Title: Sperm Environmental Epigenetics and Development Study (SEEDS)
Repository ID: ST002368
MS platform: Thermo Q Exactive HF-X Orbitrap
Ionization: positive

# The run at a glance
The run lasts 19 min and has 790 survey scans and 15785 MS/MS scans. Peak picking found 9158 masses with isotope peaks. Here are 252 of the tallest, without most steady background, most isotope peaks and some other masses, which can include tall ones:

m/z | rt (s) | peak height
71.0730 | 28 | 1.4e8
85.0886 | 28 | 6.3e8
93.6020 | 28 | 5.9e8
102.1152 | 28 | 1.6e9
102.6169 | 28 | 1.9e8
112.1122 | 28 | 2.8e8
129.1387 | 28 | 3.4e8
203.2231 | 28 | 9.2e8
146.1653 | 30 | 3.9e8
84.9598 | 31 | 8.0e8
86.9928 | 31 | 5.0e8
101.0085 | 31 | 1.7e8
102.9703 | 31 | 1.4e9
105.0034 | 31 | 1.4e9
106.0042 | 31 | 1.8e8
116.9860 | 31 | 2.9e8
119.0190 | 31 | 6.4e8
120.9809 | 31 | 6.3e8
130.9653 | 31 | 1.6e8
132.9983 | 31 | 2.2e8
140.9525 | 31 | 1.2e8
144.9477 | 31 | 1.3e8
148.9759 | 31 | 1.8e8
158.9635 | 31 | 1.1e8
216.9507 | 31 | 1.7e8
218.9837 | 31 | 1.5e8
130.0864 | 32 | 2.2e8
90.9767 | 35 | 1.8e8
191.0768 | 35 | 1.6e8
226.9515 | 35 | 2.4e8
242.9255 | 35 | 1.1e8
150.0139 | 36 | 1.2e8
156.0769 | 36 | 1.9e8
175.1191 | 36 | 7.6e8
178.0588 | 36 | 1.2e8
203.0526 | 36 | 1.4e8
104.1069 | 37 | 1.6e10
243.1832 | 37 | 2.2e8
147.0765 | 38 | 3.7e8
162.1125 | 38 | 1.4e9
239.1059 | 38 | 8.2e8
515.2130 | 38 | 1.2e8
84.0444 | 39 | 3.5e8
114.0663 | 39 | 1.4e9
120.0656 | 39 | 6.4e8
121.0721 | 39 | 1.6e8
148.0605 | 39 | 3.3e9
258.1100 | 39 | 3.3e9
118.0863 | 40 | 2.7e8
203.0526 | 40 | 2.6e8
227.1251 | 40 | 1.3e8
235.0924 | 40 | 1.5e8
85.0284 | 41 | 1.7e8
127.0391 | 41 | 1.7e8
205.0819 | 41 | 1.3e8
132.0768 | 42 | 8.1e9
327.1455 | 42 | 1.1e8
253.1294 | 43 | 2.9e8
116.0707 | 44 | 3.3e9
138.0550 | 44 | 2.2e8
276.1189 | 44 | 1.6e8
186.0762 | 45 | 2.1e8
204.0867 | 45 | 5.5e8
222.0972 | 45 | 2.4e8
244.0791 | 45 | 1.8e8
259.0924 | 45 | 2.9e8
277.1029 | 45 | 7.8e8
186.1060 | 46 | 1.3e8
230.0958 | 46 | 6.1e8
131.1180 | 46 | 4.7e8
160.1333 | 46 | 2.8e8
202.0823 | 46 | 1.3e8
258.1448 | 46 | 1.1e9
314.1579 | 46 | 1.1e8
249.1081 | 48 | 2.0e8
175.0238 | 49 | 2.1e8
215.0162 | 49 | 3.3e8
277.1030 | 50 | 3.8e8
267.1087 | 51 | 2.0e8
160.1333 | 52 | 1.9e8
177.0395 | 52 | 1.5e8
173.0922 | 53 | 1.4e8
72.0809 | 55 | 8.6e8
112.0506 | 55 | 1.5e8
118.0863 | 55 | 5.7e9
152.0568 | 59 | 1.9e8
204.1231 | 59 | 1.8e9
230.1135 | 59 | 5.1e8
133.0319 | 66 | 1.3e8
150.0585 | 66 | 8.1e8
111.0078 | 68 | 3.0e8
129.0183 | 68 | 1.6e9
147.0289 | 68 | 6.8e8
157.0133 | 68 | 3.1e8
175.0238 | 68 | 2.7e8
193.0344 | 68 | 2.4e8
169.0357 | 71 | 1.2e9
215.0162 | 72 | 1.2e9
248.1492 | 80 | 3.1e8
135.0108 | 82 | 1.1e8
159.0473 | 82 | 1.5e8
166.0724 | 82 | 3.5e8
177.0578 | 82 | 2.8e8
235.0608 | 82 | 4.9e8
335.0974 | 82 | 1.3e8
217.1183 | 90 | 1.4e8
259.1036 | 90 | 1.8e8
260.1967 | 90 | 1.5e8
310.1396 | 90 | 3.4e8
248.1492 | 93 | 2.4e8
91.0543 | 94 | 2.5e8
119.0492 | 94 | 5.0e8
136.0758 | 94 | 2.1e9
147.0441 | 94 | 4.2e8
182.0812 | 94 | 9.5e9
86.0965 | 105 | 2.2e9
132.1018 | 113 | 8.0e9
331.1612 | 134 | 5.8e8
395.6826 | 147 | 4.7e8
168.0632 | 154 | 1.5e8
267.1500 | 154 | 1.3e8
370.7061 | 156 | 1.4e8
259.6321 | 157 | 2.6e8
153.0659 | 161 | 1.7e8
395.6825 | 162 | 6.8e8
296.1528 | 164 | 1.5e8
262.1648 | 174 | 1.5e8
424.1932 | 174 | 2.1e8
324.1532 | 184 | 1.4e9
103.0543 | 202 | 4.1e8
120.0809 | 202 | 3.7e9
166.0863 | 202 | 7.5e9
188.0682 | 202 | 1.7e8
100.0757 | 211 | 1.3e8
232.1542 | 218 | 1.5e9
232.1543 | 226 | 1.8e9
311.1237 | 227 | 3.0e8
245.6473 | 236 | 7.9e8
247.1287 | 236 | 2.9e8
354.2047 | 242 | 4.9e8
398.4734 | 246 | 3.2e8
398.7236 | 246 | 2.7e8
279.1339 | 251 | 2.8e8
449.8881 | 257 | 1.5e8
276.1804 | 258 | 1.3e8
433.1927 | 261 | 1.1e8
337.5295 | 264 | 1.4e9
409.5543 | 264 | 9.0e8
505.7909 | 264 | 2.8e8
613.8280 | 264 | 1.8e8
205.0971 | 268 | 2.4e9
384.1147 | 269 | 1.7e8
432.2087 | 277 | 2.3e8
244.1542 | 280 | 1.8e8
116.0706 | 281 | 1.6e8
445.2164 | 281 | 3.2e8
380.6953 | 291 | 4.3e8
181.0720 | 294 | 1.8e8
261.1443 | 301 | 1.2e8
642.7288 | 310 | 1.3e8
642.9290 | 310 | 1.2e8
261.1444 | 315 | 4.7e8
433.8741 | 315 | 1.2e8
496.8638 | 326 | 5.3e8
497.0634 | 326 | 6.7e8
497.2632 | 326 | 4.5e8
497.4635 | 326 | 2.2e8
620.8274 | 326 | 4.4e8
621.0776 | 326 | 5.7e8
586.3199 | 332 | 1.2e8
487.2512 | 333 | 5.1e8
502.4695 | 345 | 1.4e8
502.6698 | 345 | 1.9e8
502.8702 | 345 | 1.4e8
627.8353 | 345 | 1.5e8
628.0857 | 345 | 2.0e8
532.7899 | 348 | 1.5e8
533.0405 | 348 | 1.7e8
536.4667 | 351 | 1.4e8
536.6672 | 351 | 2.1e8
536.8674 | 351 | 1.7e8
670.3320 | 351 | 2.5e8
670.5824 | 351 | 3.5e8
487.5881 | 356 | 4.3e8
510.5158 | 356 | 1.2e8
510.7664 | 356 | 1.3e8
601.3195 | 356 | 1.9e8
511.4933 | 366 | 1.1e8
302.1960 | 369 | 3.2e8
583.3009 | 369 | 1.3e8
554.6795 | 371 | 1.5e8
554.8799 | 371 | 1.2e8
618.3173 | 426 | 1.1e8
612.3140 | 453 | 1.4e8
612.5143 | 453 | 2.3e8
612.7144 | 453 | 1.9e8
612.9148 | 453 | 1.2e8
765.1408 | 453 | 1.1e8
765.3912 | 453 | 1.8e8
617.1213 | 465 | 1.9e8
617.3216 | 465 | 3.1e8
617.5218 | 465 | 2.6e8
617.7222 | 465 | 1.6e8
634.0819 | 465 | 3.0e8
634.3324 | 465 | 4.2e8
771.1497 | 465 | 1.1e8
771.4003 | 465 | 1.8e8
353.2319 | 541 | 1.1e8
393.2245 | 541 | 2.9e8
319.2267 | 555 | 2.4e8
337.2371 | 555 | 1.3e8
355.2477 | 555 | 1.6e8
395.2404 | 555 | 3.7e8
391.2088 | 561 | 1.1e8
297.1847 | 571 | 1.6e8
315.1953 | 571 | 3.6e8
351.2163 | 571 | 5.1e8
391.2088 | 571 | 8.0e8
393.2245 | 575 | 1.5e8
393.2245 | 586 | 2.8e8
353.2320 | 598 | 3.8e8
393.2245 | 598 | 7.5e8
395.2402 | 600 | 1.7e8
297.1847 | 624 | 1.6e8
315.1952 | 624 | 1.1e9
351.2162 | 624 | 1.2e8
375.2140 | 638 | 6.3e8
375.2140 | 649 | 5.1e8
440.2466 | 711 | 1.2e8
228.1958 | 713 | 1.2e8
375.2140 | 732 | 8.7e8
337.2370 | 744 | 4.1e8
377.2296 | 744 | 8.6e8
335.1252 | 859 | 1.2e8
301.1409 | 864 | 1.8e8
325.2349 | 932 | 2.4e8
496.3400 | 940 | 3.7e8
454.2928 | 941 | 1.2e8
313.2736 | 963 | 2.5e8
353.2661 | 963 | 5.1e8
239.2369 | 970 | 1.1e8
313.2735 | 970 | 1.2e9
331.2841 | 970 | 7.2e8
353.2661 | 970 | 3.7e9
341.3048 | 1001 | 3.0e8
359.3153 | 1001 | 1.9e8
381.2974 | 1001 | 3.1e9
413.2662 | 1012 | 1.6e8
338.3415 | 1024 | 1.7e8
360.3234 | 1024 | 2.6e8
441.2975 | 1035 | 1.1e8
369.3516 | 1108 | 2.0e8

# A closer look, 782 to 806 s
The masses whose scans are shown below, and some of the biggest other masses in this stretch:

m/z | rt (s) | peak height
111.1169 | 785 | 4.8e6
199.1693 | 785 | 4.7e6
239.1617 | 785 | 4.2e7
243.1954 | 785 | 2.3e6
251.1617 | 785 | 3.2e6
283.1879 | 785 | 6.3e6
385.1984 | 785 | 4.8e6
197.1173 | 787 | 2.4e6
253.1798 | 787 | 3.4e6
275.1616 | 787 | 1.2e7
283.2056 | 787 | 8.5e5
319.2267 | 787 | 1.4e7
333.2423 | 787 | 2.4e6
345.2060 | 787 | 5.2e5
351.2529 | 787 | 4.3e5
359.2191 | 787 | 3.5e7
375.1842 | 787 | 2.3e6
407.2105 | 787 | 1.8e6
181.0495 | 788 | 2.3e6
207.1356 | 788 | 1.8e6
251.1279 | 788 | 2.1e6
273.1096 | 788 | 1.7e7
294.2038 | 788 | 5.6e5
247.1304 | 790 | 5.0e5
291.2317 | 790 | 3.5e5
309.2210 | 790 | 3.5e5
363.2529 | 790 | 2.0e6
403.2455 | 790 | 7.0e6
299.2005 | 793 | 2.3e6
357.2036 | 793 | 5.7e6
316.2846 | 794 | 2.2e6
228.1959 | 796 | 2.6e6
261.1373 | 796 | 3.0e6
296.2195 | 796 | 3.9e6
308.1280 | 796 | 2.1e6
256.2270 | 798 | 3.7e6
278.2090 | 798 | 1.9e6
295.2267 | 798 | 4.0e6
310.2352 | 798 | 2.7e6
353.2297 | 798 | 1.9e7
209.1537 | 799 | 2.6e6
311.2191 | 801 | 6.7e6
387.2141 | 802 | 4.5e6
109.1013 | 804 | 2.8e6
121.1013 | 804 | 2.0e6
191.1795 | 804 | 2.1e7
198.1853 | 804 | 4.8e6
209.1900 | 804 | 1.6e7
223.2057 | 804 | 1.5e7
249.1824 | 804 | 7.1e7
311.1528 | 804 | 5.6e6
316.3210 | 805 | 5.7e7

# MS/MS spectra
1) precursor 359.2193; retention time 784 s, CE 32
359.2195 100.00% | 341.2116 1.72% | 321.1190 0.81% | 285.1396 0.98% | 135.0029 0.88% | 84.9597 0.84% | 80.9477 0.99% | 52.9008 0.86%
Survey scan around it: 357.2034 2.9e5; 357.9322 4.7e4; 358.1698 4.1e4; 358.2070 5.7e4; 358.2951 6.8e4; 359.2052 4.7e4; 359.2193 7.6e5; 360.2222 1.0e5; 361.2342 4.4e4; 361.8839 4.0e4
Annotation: Composition C20H32NaO4+; not identified further. A better scan would help confirm this.

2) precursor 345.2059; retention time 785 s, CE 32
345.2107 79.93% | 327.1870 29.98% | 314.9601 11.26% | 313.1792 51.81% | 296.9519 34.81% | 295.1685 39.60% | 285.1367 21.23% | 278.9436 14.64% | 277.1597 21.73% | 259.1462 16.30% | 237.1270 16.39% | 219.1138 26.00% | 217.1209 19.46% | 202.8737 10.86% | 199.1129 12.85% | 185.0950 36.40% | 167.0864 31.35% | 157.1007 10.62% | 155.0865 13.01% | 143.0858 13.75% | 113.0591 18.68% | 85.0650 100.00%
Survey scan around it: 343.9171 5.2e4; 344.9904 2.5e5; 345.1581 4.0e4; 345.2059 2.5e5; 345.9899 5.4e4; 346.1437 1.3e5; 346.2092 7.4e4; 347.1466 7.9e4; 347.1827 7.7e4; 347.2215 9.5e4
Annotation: Precursor loses CH4O to 313.1792. Small ions: 143.0858 C11H11+, 85.0650 C5H9O+. The spectrum may be mixed.

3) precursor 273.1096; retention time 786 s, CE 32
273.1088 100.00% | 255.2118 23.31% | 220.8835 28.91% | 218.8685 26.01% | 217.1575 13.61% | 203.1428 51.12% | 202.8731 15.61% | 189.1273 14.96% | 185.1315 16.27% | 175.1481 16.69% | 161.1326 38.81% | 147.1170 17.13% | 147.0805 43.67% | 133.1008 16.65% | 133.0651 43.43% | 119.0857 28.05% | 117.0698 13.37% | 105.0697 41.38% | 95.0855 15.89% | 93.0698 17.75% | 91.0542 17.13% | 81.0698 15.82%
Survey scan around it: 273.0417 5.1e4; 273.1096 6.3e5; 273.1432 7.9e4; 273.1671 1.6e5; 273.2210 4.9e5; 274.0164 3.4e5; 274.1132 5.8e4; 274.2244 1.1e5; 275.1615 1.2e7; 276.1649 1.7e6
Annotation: Composition C14H18NaO4+; not identified further. Estimated probability 0.98. Likely class: Benzene and substituted derivatives. This ion alone may not settle the call. The spectrum may be mixed.
Fragment ions:
- 273.1088 = C14H18NaO4+ precursor
- 189.1273 = C13H17O+ (CHNaO3 lost)
- 161.1326 = C12H17+
- 147.1170 = C11H15+
- 147.0805 = C10H11O+
- 133.1008 = C10H13+
- 133.0651 = C9H9O+
- 119.0857 = C9H11+
- 117.0698 = C9H9+
- 105.0697 = C8H9+
- 95.0855 = C7H11+
- 93.0698 = C7H9+
- 91.0542 = C7H7+
- 81.0698 = C6H9+

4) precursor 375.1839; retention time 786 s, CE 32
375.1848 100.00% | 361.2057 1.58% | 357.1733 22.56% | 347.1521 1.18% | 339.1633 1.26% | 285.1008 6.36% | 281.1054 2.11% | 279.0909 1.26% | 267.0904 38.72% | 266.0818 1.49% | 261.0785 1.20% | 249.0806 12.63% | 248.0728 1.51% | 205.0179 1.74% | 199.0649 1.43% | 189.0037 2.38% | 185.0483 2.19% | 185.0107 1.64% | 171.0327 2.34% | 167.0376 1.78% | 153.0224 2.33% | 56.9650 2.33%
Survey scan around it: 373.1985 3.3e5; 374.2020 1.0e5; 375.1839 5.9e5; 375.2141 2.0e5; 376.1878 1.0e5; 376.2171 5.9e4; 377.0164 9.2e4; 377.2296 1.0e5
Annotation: Reads as metal adduct ion. Estimated probability 0.72.

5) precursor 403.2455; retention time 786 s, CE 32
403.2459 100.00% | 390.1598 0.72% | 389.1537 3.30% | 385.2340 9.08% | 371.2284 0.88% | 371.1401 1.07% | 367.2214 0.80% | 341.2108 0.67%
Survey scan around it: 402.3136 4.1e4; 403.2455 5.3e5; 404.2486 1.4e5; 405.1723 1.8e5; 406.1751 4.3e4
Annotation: [M+Na]+ of C22H36O5; best candidate, uncertain: Limaprost, CCCCC(C)CC(O)C=CC1C(O)CC(=O)C1CCCCC=CC(=O)O. Estimated probability 0.51. Likely class: Fatty Acyls.
Fragment ions:
- 403.2459 = C22H36NaO5+ precursor
- 385.2340 = C22H34NaO4+ (H2O lost)
Candidates for C22H36O5 [M+Na]+, with the chance of each:
- Limaprost, CCCCC(C)CC(O)C=CC1C(O)CC(=O)C1CCCCC=CC(=O)O 51%
- 16,16-dimethyl Prostaglandin E2, CCCCC(C)(C)C(O)C=CC1C(O)CC(=O)C1CC=CCCCC(=O)O 15%
- 1a,1b-dihomo-PGE2 (LMFA03010155), CCCCCC(O)C=CC1C(O)CC(=O)C1CC=CCCCCCC(=O)O 10%
- CCCCCC(O)C=CC1C(O)CC(O)C1CC=CCC1CC1(C)C(=O)O 3%
- none of these 21%

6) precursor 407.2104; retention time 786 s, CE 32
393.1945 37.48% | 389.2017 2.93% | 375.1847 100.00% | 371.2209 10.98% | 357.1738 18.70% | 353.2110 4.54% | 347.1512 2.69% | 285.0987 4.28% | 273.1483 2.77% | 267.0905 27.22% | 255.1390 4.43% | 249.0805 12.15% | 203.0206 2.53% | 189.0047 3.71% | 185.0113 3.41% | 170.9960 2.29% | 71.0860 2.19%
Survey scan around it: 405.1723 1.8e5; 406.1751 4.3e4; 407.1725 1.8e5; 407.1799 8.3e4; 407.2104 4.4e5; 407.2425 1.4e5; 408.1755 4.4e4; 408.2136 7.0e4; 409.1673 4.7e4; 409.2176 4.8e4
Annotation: Reads as metal adduct ion. Estimated probability 0.52.

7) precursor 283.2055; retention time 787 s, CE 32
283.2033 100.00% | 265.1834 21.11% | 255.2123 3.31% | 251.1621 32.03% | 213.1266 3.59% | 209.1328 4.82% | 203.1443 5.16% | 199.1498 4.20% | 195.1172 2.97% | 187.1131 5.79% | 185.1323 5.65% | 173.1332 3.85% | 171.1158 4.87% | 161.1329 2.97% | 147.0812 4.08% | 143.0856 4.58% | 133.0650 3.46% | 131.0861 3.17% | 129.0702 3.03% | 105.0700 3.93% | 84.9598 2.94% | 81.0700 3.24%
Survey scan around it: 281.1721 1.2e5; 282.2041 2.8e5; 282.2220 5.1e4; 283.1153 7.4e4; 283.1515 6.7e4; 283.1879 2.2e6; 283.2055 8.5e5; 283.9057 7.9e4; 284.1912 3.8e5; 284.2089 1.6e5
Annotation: Small ions: 173.1332 C13H17+, 161.1329 C12H17+, 143.0856 C11H11+, 131.0861 C10H11+, 129.0702 C10H9+, 105.0700 C8H9+, 81.0700 C6H9+. The spectrum may be mixed.

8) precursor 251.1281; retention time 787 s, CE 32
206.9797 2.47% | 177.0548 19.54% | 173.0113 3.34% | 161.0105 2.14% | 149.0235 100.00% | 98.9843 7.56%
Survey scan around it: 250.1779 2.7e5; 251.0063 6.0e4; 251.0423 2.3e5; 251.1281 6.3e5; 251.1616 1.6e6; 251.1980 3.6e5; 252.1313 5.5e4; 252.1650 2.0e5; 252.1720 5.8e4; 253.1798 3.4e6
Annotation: Likely formula C14H18O4 ([M+H]+, ion C14H19O4+). Estimated probability 0.98. Likely class: Benzene and substituted derivatives. The spectrum may be mixed.
Fragment ions:
- 177.0548 = C10H9O3+ (C4H10O lost)
- 149.0235 = C8H5O3+
Candidates for C14H18O4 [M+H]+, with the chance of each:
- 2-O-butyl 1-O-ethyl benzene-1,2-dicarboxylate, CCCCOC(=O)c1ccccc1C(=O)OCC 7%
- 1-O-ethyl 2-O-(2-methylpropyl) benzene-1,2-dicarboxylate, CCOC(=O)c1ccccc1C(=O)OCC(C)C 4%
- none of these 89%

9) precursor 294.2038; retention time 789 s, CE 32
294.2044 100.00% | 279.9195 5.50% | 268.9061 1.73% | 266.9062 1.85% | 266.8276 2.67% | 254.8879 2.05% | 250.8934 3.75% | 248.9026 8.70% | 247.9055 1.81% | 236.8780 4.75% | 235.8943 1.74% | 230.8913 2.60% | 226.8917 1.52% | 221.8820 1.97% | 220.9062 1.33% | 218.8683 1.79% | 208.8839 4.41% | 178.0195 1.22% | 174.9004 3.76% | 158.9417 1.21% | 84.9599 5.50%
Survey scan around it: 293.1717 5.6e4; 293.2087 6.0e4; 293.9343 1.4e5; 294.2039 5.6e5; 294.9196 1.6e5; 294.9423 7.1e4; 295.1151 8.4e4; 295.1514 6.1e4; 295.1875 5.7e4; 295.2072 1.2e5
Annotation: Reads as inorganic or metal-containing ion. Estimated probability 0.80.

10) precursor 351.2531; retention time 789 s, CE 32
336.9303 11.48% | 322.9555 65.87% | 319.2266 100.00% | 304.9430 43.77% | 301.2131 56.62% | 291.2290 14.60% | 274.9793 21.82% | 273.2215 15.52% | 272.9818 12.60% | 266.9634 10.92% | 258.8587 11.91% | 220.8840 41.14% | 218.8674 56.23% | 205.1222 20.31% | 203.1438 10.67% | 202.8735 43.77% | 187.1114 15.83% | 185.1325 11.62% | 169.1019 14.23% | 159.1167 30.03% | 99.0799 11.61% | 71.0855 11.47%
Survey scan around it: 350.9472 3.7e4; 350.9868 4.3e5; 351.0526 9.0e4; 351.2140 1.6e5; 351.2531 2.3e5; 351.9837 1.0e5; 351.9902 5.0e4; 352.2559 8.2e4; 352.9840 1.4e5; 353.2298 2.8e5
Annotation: Composition C21H35O4+; not identified further. A better scan would help confirm this. The spectrum may be mixed.

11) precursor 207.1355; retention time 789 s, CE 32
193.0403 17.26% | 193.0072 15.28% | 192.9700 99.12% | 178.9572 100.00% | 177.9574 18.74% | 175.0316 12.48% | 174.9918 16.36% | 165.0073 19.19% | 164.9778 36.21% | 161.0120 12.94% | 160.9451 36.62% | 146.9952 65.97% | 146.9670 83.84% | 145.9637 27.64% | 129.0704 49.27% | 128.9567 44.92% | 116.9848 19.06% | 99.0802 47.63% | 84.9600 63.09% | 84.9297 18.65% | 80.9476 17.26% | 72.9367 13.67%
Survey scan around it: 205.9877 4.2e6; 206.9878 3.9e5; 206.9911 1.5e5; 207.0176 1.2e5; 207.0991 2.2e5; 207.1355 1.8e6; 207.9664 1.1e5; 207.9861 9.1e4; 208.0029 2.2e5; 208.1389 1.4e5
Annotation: Ion formula probably C11H20NaO2+. This ion alone may not settle the call. Much of the strong signal is not assigned to this ion.

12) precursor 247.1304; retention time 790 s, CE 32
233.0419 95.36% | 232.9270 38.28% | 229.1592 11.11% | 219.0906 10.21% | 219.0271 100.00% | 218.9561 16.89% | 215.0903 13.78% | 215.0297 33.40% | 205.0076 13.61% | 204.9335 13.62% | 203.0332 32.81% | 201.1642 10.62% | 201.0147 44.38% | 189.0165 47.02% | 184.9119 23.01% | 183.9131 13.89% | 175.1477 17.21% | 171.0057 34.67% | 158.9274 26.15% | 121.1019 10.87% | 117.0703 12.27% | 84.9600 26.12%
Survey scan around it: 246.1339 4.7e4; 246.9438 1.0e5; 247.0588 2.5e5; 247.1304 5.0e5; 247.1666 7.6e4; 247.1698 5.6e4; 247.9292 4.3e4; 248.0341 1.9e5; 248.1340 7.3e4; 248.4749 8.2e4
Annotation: No confident match or formula. The spectrum may be mixed.

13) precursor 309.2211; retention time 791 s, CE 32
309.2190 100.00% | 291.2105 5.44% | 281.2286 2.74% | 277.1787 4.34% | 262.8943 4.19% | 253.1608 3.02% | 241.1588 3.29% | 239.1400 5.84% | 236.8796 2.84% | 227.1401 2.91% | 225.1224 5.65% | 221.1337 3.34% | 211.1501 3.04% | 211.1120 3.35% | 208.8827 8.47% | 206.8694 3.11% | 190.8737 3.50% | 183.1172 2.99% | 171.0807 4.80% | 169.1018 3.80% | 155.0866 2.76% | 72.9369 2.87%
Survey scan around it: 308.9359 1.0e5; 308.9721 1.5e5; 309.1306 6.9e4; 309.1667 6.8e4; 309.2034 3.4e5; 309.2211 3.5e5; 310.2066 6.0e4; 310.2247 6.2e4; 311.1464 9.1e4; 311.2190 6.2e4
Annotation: Precursor loses H2O to 291.2105, C5H8 to 241.1588. Small ions: 169.1018 C13H13+. The spectrum may be mixed.

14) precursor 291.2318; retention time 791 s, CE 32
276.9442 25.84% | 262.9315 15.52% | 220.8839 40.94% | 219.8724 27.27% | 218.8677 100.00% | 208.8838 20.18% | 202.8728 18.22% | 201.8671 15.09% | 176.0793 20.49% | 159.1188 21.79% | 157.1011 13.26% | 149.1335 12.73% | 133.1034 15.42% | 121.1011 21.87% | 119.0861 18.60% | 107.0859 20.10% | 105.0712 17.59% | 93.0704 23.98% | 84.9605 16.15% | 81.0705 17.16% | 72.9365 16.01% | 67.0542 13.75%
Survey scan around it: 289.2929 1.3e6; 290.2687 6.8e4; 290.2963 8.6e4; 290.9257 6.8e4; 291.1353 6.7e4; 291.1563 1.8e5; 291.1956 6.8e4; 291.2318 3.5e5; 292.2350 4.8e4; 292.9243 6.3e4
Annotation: Small ions: 121.1011 C9H13+, 119.0861 C9H11+, 107.0859 C8H11+, 93.0704 C7H9+, 81.0705 C6H9+, 67.0542 C5H7+. The spectrum may be mixed.

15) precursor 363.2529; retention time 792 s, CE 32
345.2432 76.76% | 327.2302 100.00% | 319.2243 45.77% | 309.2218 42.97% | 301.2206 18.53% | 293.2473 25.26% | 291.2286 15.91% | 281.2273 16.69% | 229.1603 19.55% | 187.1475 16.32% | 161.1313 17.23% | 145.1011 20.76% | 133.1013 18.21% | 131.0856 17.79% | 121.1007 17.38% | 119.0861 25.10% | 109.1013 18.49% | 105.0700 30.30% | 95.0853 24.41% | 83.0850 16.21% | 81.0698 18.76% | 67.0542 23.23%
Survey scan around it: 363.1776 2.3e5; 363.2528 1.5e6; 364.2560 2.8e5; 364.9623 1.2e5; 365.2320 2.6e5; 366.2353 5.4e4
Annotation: Composition C22H35O4+; not identified further. Estimated probability 1.00.
Fragment ions:
- 345.2432 = C22H33O3+ (H2O lost)
- 309.2218 = C22H29O+ (3 H2O lost)
- 293.2473 = C19H33O2+ (C3H2O2 lost)
- 281.2273 = C21H29+
- 187.1475 = C14H19+
- 145.1011 = C11H13+
- 133.1013 = C10H13+
- 131.0856 = C10H11+
- 121.1007 = C9H13+
- 119.0861 = C9H11+
- 109.1013 = C8H13+
- 105.0700 = C8H9+
- 95.0853 = C7H11+
- 83.0850 = C6H11+
- 81.0698 = C6H9+
- 67.0542 = C5H7+

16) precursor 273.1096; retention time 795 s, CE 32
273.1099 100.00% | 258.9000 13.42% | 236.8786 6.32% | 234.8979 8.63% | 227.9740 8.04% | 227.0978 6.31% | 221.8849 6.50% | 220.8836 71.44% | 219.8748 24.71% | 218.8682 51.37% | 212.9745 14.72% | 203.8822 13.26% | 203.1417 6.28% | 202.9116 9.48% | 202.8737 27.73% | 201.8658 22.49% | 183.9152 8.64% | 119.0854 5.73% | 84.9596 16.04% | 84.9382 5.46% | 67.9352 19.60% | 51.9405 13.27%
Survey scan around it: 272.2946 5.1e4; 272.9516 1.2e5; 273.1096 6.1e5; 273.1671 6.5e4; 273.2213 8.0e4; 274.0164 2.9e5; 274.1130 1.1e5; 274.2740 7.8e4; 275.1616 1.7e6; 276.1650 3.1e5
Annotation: Appears at about the same time as scan 8, and together they fit one molecule, C14H18O4, as [M+H]+ there and [M+Na]+ here. Going by this scan only: Reads as inorganic or metal-containing ion. Estimated probability 0.80.

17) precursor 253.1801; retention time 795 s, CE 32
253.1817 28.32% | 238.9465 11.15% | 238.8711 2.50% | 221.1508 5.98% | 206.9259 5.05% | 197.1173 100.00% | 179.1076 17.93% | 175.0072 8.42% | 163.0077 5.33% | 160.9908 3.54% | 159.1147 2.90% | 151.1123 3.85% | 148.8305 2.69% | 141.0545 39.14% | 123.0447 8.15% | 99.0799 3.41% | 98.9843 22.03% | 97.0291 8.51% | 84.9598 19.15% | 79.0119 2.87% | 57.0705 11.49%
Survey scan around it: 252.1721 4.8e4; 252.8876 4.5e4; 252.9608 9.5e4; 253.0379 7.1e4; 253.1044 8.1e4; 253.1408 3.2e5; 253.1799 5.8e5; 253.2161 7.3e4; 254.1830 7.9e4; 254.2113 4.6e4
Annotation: Likely formula C15H24O3 ([M+H]+, ion C15H25O3+). Estimated probability 0.89. The spectrum may be mixed.
Fragment ions:
- 253.1817 = C15H25O3+ precursor
- 197.1173 = C11H17O3+ (C4H8 lost)
- 179.1076 = C11H15O2+ (C4H10O lost)
- 141.0545 = C7H9O3+
- 123.0447 = C7H7O2+
- 97.0291 = C5H5O2+
- 57.0705 = C4H9+
Candidates for C15H24O3 [M+H]+, with the chance of each:
- 5,7-ditert-butyl-8-oxabicyclo[3.2.1]octane-3,6-dione, CC(C)(C)C1C(=O)C2(C(C)(C)C)CC(=O)CC1O2 9%
- CC(C)(C)CC(=O)C=CC=CC(=O)OC(C)(C)C (in silico) 4%
- none of these 87%

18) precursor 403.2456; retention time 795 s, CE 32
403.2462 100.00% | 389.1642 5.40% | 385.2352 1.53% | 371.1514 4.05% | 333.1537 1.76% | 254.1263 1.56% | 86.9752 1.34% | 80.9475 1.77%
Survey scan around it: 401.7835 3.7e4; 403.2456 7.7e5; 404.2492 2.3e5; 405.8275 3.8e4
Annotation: Ion formula probably C22H36NaO5+.

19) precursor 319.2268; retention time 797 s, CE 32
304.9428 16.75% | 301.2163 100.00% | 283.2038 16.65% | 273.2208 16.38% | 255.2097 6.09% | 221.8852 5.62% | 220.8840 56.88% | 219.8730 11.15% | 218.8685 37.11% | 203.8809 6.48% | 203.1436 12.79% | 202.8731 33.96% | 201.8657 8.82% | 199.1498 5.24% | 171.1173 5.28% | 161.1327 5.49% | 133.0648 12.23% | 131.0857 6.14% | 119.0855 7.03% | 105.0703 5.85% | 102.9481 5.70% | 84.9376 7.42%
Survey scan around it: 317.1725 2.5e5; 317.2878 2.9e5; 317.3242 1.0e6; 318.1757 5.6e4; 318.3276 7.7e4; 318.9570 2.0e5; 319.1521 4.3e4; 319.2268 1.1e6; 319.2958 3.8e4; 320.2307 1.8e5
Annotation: Composition C20H31O3+; not identified further.

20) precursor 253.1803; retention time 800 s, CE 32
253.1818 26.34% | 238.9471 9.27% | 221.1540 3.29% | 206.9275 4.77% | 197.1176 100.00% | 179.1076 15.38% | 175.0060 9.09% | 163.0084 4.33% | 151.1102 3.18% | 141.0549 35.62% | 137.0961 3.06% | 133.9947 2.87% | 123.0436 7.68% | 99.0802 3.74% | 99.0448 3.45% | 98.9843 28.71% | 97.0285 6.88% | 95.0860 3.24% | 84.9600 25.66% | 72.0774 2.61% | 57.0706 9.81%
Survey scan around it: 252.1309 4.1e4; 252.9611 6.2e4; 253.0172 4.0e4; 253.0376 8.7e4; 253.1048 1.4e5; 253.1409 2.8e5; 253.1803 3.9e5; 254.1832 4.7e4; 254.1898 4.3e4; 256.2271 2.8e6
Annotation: Likely formula C15H24O3 ([M+H]+, ion C15H25O3+). Estimated probability 0.90. The spectrum may be mixed.
Fragment ions:
- 253.1818 = C15H25O3+ precursor
- 197.1176 = C11H17O3+ (C4H8 lost)
- 179.1076 = C11H15O2+ (C4H10O lost)
- 141.0549 = C7H9O3+
- 123.0436 = C7H7O2+
- 97.0285 = C5H5O2+
- 57.0706 = C4H9+
Candidates for C15H24O3 [M+H]+, with the chance of each:
- 5,7-ditert-butyl-8-oxabicyclo[3.2.1]octane-3,6-dione, CC(C)(C)C1C(=O)C2(C(C)(C)C)CC(=O)CC1O2 9%
- CC(C)(C)CC(=O)C=CC=CC(=O)OC(C)(C)C (in silico) 4%
- none of these 87%

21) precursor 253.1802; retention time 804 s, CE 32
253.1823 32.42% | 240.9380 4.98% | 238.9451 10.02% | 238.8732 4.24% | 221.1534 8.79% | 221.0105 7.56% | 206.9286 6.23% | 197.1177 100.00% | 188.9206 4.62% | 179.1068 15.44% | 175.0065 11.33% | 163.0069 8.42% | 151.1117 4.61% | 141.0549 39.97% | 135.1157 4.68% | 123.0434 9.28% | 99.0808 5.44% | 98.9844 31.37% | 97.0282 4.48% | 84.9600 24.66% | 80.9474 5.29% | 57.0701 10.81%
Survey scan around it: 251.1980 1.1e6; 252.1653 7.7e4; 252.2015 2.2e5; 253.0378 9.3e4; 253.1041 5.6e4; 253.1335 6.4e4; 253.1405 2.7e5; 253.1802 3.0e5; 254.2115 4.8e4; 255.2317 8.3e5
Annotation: Ion formula probably C15H25O3+. Estimated probability 0.66. The spectrum may be mixed.
Fragment ions:
- 253.1823 = C15H25O3+ precursor
- 221.1534 = C14H21O2+ (CH4O lost)
- 197.1177 = C11H17O3+ (C4H8 lost)
- 179.1068 = C11H15O2+ (C4H10O lost)
- 151.1117 = C10H15O+
- 141.0549 = C7H9O3+
- 123.0434 = C7H7O2+
- 99.0808 = C6H11O+
- 97.0282 = C5H5O2+
- 57.0701 = C4H9+

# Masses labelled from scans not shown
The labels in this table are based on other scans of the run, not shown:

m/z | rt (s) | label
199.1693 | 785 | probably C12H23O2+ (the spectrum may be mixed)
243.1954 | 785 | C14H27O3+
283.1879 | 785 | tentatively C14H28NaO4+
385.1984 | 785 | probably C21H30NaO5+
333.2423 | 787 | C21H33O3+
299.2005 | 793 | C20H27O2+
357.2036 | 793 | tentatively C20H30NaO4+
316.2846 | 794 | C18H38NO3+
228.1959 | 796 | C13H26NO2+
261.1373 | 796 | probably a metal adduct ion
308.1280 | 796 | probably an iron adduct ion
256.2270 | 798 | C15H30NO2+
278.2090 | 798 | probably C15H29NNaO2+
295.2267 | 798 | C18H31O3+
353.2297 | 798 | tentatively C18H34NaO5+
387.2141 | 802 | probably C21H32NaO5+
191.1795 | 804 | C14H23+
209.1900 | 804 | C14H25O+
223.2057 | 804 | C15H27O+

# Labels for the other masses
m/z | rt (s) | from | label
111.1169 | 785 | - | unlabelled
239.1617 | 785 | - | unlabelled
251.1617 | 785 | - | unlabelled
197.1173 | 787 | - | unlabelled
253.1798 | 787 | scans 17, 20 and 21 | probably C15H24O3 [M+H]+ (the spectrum may be mixed)
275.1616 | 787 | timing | probably [M+Na]+ of the molecule that gives 253.1798 (C15H24O3)
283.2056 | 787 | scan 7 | unlabelled
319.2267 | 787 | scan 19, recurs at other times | probably C20H31O3+ (perhaps background, or a peak's tail)
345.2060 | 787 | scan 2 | unlabelled
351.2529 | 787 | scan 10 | probably C21H35O4+ (the spectrum may be mixed)
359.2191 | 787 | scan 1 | probably C20H32NaO4+
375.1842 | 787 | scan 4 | probably a metal adduct ion
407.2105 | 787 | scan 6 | probably a metal adduct ion
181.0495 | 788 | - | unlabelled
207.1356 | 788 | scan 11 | tentatively C11H20NaO2+ (the spectrum may be mixed)
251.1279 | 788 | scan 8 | probably C14H18O4 [M+H]+ (the spectrum may be mixed)
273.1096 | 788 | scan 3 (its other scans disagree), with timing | probably [M+Na]+ of the molecule that gives 251.1279 (C14H18O4)
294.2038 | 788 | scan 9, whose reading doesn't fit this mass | unlabelled
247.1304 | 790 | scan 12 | unlabelled
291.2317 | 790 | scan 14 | unlabelled
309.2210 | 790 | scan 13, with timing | probably an in-source fragment of the molecule that gives 363.2529 (C22H35O4+)
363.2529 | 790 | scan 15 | C22H35O4+
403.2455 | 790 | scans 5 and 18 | tentatively Limaprost, C22H36O5 [M+Na]+
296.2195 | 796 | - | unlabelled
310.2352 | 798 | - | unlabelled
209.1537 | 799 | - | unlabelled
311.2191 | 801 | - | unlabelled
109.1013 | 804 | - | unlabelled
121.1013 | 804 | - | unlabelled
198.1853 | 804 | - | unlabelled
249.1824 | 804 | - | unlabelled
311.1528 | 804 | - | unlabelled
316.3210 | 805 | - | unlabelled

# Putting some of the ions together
- At 787 s, 2 masses probably come from one molecule, C15H24O3: 253.1798 [M+H]+ and 275.1616 [M+Na]+.
- At 788 s, 2 masses probably come from one molecule, C14H18O4: 251.1279 [M+H]+ and 273.1096 [M+Na]+.